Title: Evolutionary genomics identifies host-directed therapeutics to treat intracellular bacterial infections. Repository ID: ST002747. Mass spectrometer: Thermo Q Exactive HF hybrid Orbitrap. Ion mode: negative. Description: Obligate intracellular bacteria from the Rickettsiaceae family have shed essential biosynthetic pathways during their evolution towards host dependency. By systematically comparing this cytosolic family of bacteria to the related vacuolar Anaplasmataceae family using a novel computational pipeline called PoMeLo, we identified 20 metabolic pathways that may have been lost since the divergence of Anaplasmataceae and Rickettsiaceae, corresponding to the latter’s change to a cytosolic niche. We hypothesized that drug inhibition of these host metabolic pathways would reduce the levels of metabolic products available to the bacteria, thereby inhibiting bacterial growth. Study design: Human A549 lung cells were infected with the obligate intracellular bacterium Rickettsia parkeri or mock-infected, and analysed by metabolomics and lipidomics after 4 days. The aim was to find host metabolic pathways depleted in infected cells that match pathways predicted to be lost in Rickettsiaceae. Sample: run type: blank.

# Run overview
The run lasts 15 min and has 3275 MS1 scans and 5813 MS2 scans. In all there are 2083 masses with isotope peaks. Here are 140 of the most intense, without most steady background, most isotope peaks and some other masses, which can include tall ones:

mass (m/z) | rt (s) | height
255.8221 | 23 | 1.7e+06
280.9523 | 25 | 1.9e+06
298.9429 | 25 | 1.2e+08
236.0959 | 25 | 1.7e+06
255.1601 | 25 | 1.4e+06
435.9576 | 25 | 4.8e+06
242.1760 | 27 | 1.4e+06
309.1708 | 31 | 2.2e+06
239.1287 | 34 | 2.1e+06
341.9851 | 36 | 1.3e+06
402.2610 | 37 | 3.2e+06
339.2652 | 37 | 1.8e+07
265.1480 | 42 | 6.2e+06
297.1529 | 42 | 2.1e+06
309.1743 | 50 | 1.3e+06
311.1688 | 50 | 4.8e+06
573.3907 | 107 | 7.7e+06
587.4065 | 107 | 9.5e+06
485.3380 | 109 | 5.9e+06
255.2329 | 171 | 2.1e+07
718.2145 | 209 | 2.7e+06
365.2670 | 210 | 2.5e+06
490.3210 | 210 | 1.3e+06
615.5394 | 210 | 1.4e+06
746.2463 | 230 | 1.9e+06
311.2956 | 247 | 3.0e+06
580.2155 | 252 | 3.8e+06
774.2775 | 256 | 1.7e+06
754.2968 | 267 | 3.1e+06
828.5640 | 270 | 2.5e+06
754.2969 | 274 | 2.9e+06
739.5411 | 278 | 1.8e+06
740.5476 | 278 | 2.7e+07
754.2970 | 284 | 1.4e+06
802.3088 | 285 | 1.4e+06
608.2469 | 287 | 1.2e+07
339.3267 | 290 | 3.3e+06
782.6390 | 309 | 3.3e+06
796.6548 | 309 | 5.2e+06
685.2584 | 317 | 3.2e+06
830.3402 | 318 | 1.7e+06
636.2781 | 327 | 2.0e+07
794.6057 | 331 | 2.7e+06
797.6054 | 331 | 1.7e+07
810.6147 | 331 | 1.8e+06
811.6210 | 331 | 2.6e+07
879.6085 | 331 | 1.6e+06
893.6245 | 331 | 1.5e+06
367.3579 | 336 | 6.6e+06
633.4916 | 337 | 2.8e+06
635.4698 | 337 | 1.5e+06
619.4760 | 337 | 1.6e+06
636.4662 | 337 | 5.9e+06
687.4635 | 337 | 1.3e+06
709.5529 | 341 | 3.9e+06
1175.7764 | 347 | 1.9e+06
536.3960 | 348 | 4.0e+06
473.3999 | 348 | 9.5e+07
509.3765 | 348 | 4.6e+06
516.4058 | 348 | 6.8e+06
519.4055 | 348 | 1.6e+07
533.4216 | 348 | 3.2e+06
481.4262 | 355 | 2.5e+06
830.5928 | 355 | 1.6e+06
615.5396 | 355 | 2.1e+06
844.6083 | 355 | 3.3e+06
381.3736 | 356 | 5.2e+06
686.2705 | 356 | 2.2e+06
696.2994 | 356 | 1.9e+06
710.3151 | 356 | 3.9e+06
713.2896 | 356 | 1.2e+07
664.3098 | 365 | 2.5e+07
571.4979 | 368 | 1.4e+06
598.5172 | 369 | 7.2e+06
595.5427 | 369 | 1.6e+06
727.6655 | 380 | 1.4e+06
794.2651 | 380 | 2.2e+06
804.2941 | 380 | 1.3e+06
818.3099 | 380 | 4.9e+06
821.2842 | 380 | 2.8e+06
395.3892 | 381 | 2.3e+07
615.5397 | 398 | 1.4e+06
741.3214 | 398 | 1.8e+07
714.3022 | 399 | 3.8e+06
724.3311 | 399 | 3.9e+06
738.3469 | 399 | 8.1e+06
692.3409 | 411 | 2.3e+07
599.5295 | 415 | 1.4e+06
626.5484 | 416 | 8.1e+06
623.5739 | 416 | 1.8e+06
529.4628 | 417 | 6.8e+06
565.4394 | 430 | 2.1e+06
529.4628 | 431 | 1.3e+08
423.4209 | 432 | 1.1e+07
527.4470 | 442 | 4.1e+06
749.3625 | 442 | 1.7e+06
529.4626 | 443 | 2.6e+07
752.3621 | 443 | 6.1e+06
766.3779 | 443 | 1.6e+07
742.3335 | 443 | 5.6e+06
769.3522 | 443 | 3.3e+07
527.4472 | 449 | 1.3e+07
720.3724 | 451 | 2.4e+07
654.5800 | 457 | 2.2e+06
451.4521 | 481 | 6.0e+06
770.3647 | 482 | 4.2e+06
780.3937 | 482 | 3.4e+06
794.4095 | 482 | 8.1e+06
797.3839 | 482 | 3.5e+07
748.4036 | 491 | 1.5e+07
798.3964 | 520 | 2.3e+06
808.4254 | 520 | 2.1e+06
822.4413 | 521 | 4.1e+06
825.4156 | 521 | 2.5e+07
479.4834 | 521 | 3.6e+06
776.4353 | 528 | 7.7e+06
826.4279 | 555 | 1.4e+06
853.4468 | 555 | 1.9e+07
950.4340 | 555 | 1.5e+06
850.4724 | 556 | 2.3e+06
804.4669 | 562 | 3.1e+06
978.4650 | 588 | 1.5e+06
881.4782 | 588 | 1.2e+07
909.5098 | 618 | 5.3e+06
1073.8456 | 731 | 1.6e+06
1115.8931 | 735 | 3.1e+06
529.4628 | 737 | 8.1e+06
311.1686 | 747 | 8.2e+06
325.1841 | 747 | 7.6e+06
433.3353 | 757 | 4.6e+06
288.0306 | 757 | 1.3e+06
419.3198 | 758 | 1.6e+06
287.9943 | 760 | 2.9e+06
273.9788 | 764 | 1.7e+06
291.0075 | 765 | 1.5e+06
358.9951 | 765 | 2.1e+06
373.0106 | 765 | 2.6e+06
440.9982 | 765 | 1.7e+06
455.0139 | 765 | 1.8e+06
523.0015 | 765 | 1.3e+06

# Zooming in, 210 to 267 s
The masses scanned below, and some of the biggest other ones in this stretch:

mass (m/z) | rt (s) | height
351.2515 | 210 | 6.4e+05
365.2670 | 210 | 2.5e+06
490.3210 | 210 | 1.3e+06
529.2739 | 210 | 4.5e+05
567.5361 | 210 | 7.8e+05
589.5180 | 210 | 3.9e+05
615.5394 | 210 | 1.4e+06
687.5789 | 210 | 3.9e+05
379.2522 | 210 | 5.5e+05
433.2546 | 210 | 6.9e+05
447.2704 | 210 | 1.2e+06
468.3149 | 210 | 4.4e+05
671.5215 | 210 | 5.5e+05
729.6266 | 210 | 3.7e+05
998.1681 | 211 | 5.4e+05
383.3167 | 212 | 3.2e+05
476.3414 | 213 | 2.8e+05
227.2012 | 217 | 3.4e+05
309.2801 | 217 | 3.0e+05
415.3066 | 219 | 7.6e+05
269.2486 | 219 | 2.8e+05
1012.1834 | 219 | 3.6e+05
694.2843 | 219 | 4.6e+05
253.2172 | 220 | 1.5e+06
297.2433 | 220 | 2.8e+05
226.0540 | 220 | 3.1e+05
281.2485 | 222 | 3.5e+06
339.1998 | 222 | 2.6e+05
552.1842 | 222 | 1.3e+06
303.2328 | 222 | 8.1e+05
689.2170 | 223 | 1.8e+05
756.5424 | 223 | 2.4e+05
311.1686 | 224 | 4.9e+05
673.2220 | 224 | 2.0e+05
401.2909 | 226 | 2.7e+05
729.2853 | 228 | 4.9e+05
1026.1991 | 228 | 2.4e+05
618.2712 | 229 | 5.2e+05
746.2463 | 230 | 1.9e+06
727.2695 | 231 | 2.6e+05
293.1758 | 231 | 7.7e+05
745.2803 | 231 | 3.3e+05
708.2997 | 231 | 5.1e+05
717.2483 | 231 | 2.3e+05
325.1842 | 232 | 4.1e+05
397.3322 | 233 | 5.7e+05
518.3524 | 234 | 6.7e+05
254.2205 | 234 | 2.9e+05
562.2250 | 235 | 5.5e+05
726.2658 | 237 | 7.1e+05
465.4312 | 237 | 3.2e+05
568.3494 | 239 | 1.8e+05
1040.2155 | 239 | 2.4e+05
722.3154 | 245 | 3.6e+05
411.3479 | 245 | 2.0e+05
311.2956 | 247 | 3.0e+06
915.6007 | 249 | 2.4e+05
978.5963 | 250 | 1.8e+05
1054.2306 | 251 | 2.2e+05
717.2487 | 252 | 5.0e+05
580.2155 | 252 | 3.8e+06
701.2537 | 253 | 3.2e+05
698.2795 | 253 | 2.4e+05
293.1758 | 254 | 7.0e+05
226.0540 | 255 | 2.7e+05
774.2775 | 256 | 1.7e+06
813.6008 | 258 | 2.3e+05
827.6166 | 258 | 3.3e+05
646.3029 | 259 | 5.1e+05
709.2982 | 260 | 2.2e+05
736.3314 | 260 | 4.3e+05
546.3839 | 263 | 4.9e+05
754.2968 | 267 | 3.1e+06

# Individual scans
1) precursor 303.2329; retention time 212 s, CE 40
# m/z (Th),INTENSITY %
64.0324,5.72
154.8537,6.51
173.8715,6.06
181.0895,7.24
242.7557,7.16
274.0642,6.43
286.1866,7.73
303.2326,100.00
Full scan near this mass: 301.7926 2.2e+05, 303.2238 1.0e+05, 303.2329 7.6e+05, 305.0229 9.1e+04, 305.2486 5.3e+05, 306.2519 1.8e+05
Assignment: Ion formula probably C20H31O2-.

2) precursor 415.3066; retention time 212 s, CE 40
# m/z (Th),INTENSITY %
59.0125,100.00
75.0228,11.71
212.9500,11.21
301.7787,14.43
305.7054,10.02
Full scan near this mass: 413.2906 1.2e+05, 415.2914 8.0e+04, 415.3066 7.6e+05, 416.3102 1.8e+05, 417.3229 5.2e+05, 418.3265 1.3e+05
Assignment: Ion formula probably C23H43O6-.

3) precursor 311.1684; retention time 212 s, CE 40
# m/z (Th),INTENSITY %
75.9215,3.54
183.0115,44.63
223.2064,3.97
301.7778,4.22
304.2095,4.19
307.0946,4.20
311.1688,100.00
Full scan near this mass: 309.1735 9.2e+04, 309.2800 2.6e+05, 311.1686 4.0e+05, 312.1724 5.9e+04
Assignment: Ion formula probably C17H27O3S-.
Possible structures for C17H28O3S [M-H]- (probability):
C11-LAS, CCCCCCC(CCCC)c1ccc(S(=O)(=O)O)cc1: 16%
4-undecan-3-ylbenzenesulfonic acid, CCCCCCCCC(CC)c1ccc(S(=O)(=O)O)cc1: 8%
4-undecylbenzenesulfonic acid, CCCCCCCCCCCc1ccc(S(=O)(=O)O)cc1: 4%
none of these: 72%
Annotated peaks:
m/z 311.1688 C17H27O3S- (precursor)
m/z 223.2064 C15H27O-
m/z 183.0115 C8H7O3S-

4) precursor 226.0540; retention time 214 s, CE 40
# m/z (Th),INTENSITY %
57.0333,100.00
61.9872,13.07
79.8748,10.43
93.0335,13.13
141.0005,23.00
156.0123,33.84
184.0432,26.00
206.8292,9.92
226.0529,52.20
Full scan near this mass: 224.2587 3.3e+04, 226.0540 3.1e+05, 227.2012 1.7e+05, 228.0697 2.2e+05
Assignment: Composition C10H12NO3S-; not identified further. A better scan would help confirm this.

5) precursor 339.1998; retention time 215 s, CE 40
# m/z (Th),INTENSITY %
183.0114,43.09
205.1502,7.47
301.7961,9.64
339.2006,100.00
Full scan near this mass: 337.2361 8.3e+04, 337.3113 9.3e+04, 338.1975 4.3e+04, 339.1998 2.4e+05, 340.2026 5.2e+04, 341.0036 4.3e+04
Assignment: Ion formula probably C19H31O3S-.
Possible structures for C19H32O3S [M-H]- (probability):
4-tridecan-3-ylbenzenesulfonic acid, CCCCCCCCCCC(CC)c1ccc(S(=O)(=O)O)cc1: 10%
4-(5-methyldodecan-3-yl)benzenesulfonic acid, CCCCCCCC(C)CC(CC)c1ccc(S(=O)(=O)O)cc1: 3%
none of these: 87%
Annotated peaks:
m/z 339.2006 C19H31O3S- (precursor)
m/z 183.0114 C8H7O3S-

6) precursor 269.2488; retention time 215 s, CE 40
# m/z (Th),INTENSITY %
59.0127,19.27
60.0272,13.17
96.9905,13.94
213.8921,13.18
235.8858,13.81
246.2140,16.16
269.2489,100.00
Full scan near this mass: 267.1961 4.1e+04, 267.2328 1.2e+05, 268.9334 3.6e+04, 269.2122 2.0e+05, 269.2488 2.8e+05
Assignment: Ion formula probably C17H33O2-.

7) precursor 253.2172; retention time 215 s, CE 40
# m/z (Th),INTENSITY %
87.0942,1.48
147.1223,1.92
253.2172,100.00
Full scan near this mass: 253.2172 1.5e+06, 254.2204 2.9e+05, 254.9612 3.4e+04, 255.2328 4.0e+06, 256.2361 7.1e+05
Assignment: Ion formula probably C16H29O2-. A better scan would help confirm this.

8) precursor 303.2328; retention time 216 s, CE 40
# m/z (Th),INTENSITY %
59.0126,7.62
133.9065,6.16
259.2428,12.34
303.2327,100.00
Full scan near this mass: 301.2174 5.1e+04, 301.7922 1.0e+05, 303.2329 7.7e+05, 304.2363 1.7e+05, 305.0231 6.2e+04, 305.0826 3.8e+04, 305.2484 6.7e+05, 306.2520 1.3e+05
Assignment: Likely formula C20H32O2 ([M-H]-, ion C20H31O2-).

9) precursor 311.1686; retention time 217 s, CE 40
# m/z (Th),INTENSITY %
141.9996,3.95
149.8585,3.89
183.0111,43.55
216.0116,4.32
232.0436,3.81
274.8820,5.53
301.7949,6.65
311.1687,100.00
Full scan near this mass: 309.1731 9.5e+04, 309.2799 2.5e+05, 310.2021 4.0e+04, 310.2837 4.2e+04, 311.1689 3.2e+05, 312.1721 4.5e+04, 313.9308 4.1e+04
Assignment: Composition C17H27O3S-; not identified further. A better scan would help confirm this.

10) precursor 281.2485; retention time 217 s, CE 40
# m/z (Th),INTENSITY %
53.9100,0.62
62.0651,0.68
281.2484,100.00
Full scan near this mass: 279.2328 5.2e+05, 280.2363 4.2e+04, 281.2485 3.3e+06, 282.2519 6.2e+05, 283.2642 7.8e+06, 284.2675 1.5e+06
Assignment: Ion formula probably C18H33O2-. A better scan would help confirm this.

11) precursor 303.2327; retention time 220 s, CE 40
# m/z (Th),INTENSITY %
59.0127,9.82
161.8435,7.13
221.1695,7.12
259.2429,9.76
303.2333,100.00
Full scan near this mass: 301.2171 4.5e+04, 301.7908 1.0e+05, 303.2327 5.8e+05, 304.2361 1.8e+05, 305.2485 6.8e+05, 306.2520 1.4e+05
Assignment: Likely formula C20H32O2 ([M-H]-, ion C20H31O2-).

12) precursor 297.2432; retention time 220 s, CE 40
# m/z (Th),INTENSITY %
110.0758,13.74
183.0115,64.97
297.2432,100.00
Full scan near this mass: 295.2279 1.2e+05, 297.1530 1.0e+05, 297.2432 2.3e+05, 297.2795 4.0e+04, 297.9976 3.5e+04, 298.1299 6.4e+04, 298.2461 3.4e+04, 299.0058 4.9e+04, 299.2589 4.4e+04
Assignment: Ion formula probably C18H33O3-. A better scan would help confirm this.

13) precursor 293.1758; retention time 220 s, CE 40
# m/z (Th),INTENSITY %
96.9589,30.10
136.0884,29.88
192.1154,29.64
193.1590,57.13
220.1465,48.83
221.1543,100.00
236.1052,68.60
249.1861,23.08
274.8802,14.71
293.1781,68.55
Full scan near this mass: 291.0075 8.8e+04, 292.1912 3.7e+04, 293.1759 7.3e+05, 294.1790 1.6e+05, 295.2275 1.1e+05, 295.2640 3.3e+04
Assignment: Precursor loses CO2 to 249.1861. No formula scored well. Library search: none.

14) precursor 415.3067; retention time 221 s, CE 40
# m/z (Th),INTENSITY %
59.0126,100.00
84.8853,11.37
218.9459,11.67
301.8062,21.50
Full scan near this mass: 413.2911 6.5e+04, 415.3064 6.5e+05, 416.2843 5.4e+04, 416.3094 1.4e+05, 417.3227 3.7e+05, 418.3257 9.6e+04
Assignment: Ion formula probably C23H43O6-.

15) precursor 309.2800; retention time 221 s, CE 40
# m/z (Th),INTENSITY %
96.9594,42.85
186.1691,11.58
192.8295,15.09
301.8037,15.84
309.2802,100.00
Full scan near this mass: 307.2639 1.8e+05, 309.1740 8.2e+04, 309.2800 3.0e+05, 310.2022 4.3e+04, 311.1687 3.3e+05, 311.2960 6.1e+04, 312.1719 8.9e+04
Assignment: Ion formula probably C20H37O2-.

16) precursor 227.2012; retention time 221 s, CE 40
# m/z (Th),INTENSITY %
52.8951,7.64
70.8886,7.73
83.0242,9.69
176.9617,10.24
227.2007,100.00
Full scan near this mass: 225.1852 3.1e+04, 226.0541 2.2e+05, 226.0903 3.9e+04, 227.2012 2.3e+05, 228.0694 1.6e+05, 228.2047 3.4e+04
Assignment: Ion formula probably C14H27O2-. Possibly formed in the source.

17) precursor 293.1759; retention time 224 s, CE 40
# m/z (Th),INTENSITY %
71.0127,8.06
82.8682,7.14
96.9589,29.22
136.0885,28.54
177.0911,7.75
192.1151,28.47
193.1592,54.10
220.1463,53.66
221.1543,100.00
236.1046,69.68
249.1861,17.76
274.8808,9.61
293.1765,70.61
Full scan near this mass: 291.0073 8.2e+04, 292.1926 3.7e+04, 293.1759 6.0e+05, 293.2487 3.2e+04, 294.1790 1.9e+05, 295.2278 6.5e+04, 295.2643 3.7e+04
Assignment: The ion is best explained as C17H25O4-.
Annotated peaks:
m/z 293.1765 C17H25O4- (precursor)
m/z 249.1861 C16H25O2-
m/z 236.1046 C13H16O4-•
m/z 221.1543 C14H21O2-
m/z 220.1463 C14H20O2-•
m/z 193.1592 C13H21O-
m/z 192.1151 C12H16O2-•
m/z 136.0885 C9H12O-•

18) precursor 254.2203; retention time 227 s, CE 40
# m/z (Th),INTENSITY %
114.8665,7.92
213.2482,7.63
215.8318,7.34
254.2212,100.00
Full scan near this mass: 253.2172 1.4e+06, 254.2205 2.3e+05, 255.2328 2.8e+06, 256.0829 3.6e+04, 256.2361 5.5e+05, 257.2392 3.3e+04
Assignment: Ion formula probably C16H29O2-. The selected precursor is its M+1 isotope peak.

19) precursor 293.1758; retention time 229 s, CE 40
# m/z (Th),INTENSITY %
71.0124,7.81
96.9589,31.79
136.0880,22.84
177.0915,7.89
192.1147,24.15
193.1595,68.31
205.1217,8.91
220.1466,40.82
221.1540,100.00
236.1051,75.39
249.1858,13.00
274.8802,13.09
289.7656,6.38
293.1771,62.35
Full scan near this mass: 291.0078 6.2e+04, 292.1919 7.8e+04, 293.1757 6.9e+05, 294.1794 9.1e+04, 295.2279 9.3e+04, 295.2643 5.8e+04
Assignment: The ion is best explained as C17H25O4-.
Annotated peaks:
m/z 293.1771 C17H25O4- (precursor)
m/z 249.1858 C16H25O2-
m/z 236.1051 C13H16O4-•
m/z 221.1540 C14H21O2-
m/z 220.1466 C14H20O2-•
m/z 193.1595 C13H21O-
m/z 192.1147 C12H16O2-•
m/z 177.0915 C11H13O2-

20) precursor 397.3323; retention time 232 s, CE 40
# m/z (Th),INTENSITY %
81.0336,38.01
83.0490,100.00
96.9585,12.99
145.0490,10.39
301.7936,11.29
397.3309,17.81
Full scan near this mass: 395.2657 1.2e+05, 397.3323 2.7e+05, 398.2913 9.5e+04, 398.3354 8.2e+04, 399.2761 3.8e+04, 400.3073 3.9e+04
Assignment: Ion formula probably C24H45O4-.

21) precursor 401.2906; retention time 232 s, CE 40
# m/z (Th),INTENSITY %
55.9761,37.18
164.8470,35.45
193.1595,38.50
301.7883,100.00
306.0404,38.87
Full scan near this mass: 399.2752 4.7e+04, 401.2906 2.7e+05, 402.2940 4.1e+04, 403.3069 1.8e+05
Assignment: Ion formula probably C22H41O6-. A better scan would help confirm this. Some main peaks are unassigned, so the spectrum may be mixed.

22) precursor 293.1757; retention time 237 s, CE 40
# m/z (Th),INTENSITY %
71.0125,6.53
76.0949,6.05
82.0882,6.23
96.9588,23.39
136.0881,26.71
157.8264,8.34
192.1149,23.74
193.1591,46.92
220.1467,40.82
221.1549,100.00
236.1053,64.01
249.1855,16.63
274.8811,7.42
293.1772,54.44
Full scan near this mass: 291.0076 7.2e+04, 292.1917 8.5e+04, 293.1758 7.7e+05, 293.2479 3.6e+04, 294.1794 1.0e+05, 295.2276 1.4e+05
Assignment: The ion is best explained as C17H25O4-.
Annotated peaks:
m/z 293.1772 C17H25O4- (precursor)
m/z 249.1855 C16H25O2-
m/z 236.1053 C13H16O4-•
m/z 221.1549 C14H21O2-
m/z 220.1467 C14H20O2-•
m/z 193.1591 C13H21O-
m/z 192.1149 C12H16O2-•

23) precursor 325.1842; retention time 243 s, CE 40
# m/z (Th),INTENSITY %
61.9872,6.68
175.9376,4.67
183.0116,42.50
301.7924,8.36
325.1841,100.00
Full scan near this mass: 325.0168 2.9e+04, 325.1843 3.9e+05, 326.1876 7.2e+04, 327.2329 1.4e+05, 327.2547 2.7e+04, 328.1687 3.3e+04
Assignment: Composition C18H29O3S-; not identified further.
Annotated peaks:
m/z 325.1841 C18H29O3S- (precursor)
m/z 183.0116 C8H7O3S-

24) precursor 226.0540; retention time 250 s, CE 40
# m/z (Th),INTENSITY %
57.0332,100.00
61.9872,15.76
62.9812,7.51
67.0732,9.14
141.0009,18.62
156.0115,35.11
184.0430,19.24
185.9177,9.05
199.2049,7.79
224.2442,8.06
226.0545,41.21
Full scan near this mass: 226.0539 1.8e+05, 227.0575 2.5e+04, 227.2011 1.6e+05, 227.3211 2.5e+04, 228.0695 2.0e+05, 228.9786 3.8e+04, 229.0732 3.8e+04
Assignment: Composition C10H12NO3S-; not identified further. A better scan would help confirm this.

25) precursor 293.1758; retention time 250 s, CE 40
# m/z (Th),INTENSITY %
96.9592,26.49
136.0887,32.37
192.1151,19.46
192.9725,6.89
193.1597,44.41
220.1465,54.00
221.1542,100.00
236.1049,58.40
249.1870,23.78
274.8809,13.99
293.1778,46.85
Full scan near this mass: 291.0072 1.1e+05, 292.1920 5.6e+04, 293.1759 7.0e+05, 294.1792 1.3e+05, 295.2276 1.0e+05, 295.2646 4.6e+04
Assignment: Level 4: C17H25O4-.
Annotated peaks:
m/z 293.1778 C17H25O4- (precursor)
m/z 249.1870 C16H25O2-
m/z 236.1049 C13H16O4-•
m/z 221.1542 C14H21O2-
m/z 220.1465 C14H20O2-•
m/z 193.1597 C13H21O-
m/z 192.1151 C12H16O2-•
m/z 136.0887 C9H12O-•

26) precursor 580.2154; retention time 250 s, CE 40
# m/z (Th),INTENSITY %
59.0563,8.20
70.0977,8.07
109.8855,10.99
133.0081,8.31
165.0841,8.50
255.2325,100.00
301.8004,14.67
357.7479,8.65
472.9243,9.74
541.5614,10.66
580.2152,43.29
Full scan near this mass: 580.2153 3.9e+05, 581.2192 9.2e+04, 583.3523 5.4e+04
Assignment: Candidate ion formulas, none certain: C24H39NO13P- 0.25. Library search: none.

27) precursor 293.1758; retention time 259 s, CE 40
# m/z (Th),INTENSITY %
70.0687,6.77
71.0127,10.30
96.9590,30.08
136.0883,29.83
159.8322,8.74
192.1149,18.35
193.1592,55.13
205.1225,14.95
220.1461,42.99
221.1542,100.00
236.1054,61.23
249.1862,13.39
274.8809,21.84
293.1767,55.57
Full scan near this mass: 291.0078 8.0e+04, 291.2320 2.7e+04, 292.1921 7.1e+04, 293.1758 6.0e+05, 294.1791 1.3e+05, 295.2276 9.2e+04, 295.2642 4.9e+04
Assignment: Precursor ion composition C17H25O4-; no structure assigned.
Annotated peaks:
m/z 293.1767 C17H25O4- (precursor)
m/z 249.1862 C16H25O2-
m/z 236.1054 C13H16O4-•
m/z 221.1542 C14H21O2-
m/z 220.1461 C14H20O2-•
m/z 205.1225 C13H17O2-
m/z 193.1592 C13H21O-
m/z 192.1149 C12H16O2-•

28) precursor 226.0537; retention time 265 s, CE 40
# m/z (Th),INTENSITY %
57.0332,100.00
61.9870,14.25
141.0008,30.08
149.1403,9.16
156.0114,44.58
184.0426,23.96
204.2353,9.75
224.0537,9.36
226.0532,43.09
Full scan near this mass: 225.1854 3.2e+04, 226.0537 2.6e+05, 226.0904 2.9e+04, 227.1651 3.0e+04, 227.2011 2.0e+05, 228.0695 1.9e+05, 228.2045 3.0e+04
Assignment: Ion formula probably C10H12NO3S-. A better scan would help confirm this.

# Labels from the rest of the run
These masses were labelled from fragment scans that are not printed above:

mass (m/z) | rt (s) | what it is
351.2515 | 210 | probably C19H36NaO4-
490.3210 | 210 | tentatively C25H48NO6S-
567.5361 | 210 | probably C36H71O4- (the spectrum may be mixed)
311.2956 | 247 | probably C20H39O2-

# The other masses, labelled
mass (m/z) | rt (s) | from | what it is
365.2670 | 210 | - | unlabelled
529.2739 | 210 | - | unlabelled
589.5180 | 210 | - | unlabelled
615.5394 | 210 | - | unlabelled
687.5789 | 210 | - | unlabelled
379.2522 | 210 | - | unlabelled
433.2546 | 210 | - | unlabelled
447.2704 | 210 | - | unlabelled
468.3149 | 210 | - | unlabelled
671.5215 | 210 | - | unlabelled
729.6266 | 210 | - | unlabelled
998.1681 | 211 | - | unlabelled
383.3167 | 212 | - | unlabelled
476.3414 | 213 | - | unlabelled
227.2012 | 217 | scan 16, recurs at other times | tentatively C14H27O2- (perhaps background, or a peak's tail)
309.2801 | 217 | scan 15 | tentatively C20H37O2-
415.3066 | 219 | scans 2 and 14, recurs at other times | tentatively C23H43O6- (perhaps background, or a peak's tail)
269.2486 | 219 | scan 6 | tentatively C17H33O2-
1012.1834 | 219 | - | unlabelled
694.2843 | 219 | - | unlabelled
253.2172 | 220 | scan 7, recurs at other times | tentatively C16H29O2- (perhaps background, or a peak's tail)
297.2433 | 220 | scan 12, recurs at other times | tentatively C18H33O3- (perhaps background, or a peak's tail)
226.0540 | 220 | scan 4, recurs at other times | probably C10H12NO3S- (perhaps background, or a peak's tail)
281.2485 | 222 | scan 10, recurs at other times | tentatively C18H33O2- (perhaps background, or a peak's tail)
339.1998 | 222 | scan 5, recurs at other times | tentatively C19H31O3S- (perhaps background, or a peak's tail)
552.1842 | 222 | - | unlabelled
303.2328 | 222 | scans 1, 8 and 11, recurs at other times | probably C20H32O2 [M-H]- (perhaps background, or a peak's tail)
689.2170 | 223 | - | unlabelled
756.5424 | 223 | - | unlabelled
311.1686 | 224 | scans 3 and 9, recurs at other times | tentatively C17H27O3S- (perhaps background, or a peak's tail)
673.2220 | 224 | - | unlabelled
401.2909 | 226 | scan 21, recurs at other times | tentatively C22H41O6- (the spectrum may be mixed) (perhaps background, or a peak's tail)
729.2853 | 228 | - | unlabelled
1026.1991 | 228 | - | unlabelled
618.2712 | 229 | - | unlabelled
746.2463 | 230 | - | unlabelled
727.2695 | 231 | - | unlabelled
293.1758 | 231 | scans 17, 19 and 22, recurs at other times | C17H25O4- (perhaps background, or a peak's tail)
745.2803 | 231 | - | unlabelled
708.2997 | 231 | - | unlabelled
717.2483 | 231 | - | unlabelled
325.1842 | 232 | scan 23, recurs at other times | C18H29O3S- (perhaps background, or a peak's tail)
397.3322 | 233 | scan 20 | tentatively C24H45O4-
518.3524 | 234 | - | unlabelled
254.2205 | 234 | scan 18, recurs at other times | perhaps an isotope peak of C16H29O2- (perhaps background, or a peak's tail)
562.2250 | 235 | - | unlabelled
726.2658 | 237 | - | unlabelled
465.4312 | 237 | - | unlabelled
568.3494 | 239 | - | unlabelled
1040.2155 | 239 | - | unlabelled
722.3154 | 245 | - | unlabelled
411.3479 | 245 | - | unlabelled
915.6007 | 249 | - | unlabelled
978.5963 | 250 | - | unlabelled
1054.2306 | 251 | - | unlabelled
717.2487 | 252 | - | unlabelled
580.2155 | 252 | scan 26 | unlabelled
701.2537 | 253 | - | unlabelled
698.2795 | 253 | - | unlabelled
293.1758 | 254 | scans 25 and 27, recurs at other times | C17H25O4- (perhaps background, or a peak's tail)
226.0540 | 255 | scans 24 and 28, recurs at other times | probably C10H12NO3S- (perhaps background, or a peak's tail)
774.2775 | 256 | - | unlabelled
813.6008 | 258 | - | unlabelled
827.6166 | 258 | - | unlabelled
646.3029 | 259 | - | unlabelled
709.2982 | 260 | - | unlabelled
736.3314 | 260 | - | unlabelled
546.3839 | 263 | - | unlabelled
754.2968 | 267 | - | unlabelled